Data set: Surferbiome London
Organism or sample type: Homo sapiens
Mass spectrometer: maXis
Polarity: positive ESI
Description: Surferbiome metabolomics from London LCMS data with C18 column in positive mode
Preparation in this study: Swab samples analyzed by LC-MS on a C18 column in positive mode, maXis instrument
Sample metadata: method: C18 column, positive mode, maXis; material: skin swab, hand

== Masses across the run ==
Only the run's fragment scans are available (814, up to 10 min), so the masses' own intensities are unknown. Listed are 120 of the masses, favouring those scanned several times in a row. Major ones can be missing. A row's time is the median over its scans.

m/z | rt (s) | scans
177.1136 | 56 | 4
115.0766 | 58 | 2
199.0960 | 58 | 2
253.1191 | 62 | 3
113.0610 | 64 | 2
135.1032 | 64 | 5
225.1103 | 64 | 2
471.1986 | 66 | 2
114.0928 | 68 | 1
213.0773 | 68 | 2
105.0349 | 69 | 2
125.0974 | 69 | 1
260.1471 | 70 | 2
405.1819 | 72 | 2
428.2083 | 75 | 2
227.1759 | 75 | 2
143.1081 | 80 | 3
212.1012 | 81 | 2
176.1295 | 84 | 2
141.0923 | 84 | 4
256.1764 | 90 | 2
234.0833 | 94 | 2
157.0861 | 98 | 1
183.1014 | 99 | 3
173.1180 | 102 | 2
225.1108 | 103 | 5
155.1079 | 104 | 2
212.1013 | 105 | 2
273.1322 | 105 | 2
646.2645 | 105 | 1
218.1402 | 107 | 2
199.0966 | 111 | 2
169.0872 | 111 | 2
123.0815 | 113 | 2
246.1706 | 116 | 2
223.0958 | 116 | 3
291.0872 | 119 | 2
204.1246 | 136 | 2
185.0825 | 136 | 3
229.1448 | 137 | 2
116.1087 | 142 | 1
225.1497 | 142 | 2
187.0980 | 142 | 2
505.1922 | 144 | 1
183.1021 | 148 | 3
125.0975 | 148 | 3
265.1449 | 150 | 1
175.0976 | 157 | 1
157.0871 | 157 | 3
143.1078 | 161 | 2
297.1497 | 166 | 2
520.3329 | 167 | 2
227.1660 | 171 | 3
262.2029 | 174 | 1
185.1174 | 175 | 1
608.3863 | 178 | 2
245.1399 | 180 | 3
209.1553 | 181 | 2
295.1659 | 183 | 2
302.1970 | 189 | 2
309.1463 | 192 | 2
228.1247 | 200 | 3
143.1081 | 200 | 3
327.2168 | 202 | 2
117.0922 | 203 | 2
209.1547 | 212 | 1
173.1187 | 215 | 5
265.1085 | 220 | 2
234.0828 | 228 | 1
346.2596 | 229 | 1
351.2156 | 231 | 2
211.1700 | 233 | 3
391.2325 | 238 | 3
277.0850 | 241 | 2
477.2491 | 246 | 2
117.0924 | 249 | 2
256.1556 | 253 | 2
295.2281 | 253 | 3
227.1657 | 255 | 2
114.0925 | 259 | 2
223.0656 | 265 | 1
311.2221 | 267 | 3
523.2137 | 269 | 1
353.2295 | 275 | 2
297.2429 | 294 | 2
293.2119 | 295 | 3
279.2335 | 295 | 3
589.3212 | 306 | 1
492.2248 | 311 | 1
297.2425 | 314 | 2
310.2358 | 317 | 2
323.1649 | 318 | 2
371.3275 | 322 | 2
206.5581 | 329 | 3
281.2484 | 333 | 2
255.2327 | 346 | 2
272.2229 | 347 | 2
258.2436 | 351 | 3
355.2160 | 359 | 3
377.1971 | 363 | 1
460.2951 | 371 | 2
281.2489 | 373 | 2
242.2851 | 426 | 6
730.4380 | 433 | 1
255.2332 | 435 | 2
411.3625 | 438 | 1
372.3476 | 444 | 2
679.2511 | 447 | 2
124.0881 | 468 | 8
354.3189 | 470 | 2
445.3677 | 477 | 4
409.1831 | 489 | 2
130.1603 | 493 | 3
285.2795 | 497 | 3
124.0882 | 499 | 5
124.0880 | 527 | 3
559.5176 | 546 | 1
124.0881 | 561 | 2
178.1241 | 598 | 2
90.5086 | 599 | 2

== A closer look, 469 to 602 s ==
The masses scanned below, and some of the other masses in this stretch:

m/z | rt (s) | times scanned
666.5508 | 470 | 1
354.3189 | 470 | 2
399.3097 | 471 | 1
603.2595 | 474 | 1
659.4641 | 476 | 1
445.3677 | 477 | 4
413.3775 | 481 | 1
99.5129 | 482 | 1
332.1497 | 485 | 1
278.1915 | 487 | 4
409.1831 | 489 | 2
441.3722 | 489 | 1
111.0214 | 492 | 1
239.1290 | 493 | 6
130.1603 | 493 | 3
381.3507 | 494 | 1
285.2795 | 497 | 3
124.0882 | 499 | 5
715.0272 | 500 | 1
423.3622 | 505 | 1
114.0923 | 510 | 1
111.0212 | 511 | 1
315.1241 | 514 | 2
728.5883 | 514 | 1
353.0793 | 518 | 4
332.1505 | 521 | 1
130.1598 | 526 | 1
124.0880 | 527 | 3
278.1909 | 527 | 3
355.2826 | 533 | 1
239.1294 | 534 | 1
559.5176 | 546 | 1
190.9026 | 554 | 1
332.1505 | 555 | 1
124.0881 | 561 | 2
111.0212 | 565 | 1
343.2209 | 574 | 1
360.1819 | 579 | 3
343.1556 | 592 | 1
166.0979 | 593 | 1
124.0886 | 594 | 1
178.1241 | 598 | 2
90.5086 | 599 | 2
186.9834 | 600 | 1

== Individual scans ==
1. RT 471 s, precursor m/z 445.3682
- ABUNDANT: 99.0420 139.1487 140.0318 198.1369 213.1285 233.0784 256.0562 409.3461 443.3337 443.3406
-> Best ion formula, uncertain: C29H49O3+. Much of the strong signal is not assigned to this ion.

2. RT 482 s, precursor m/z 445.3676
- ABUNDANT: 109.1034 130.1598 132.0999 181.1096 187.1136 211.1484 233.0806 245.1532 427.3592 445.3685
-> Best ion formula, uncertain: C29H49O3+. Much of the strong signal is not assigned to this ion.

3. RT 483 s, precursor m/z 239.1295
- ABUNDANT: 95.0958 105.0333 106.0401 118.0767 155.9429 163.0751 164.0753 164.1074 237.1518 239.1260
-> Composition C13H19O4+; not identified further. This scan alone may not settle the call.

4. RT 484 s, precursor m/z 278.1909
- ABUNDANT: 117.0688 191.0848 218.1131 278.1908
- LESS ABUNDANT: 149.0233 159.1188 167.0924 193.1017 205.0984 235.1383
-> Composition C20H24N+; not identified further.

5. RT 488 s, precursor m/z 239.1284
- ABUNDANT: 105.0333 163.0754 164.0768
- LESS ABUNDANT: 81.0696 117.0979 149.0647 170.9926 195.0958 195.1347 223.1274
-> Composition C13H19O4+; not identified further. This scan alone may not settle the call.

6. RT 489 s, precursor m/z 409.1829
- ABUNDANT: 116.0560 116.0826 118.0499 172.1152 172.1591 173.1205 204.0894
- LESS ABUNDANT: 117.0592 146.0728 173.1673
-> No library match. No formula scored well. Small ions: 118.0499 C4H8NO3+.

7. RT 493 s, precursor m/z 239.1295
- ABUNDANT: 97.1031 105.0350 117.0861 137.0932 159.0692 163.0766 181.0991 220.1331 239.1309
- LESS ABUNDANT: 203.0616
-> Best ion formula, uncertain: C13H19O4+. This scan alone may not settle the call.

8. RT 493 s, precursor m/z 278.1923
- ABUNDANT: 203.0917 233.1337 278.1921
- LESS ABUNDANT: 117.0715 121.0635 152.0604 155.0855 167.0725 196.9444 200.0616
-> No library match. No formula scored well. Losses from the precursor: C2H7N to 233.1337. Small ions: 155.0855 C12H11+.

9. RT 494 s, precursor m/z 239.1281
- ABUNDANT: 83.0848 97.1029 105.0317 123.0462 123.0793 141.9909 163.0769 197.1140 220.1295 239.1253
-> Composition C13H19O4+; not identified further. This scan alone may not settle the call. Much of the strong signal is not assigned to this ion.

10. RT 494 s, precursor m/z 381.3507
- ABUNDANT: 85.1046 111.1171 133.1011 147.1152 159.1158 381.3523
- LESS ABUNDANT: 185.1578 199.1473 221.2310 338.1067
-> Best ion formula, uncertain: C28H45+. This scan alone may not settle the call. Much of the strong signal is not assigned to this ion.

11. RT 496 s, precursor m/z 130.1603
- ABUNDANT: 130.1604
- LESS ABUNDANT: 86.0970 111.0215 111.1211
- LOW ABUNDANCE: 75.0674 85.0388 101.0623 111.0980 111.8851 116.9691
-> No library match. No formula scored well. Small ions: 86.0970 C5H12N+. Often a marker: 86.0970 (leucine or isoleucine immonium); isomers are possible.

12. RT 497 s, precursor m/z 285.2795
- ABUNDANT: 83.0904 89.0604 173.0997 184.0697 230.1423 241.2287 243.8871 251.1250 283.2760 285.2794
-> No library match. No formula scored well.

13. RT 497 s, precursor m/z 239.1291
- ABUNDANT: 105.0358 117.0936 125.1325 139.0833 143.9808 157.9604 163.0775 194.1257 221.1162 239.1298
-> Best ion formula, uncertain: C13H19O4+. The call may need more than this one scan. Much of the strong signal is not assigned to this ion.

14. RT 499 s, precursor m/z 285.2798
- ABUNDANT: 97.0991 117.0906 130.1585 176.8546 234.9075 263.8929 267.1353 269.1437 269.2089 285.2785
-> Composition C18H37O2+; not identified further. This scan alone may not settle the call. Much of the strong signal is not assigned to this ion.

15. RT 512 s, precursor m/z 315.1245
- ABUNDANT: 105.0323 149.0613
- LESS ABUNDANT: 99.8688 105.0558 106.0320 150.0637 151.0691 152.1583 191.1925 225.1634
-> Best ion formula, uncertain: C18H19O5+. This scan alone may not settle the call. Much of the strong signal is not assigned to this ion.

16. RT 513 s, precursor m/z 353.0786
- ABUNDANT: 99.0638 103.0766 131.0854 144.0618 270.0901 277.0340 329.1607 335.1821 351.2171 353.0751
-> Best ion formula, uncertain: C18H18KO5+. This ion alone may not settle the call.

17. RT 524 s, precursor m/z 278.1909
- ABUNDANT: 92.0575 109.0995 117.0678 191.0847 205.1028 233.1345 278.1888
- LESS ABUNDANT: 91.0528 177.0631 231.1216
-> Best ion formula, uncertain: C20H24N+. Much of the strong signal is not assigned to this ion.

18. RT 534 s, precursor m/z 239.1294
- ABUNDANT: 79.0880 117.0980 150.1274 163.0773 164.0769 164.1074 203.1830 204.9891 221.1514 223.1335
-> Composition C13H19O4+; not identified further. This scan alone may not settle the call. Much of the strong signal is not assigned to this ion.

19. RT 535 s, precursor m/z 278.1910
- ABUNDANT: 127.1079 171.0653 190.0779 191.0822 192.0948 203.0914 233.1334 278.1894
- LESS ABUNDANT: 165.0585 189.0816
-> Composition C20H24N+; not identified further.

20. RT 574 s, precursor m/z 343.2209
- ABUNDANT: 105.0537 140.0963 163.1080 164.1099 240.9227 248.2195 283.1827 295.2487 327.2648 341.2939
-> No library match. No formula scored well. Small ions: 105.0537 C4H9O3+.

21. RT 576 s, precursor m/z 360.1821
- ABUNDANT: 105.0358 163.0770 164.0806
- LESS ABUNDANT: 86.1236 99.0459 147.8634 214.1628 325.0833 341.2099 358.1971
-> Best ion formula, uncertain: C20H26NO5+. This scan alone may not settle the call. Much of the strong signal is not assigned to this ion.

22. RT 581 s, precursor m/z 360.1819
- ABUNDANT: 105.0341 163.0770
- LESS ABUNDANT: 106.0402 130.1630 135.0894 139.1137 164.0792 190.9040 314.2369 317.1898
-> Composition C20H26NO5+; not identified further. Much of the strong signal is not assigned to this ion.

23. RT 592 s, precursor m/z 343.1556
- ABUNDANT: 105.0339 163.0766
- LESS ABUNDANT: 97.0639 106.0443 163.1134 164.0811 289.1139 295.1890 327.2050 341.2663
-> Best ion formula, uncertain: C20H23O5+. Much of the strong signal is not assigned to this ion.

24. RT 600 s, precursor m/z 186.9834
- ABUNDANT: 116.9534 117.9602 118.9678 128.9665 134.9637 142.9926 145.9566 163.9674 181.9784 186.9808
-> Likely inorganic or metal-containing ion.

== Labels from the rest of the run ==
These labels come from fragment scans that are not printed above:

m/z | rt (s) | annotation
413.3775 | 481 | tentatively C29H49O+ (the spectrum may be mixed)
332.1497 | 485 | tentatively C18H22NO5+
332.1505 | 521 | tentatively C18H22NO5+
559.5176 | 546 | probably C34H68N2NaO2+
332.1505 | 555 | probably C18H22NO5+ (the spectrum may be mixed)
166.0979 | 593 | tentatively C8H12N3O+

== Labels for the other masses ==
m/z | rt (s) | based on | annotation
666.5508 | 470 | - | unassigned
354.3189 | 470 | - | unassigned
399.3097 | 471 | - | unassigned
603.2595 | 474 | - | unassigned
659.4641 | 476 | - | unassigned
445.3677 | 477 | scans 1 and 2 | tentatively C29H49O3+ (the spectrum may be mixed)
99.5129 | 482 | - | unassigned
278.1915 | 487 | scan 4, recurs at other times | probably C20H24N+ (perhaps background, or a peak's tail)
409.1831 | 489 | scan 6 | unassigned
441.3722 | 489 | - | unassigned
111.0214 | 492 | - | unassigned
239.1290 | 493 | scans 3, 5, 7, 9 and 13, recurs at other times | probably C13H19O4+ (perhaps background, or a peak's tail)
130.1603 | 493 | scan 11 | unassigned
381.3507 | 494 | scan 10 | tentatively C28H45+ (the spectrum may be mixed)
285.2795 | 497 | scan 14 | probably C18H37O2+ (the spectrum may be mixed)
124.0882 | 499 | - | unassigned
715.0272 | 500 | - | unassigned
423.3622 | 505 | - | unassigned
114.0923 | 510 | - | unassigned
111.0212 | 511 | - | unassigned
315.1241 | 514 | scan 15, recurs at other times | tentatively C18H19O5+ (the spectrum may be mixed) (perhaps background, or a peak's tail)
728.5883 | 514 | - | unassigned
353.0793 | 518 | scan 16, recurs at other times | tentatively C18H18KO5+ (perhaps background, or a peak's tail)
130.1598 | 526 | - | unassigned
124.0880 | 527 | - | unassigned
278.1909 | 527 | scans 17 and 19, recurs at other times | tentatively C20H24N+ (the spectrum may be mixed) (perhaps background, or a peak's tail)
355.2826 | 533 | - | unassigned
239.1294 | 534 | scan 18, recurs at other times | probably C13H19O4+ (the spectrum may be mixed) (perhaps background, or a peak's tail)
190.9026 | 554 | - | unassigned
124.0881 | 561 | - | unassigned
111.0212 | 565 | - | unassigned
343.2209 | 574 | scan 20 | unassigned
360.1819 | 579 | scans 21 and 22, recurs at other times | tentatively C20H26NO5+ (the spectrum may be mixed) (perhaps background, or a peak's tail)
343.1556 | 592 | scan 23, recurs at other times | tentatively C20H23O5+ (the spectrum may be mixed) (perhaps background, or a peak's tail)
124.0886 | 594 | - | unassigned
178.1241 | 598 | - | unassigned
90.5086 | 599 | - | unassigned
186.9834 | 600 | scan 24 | probably an inorganic or metal-containing ion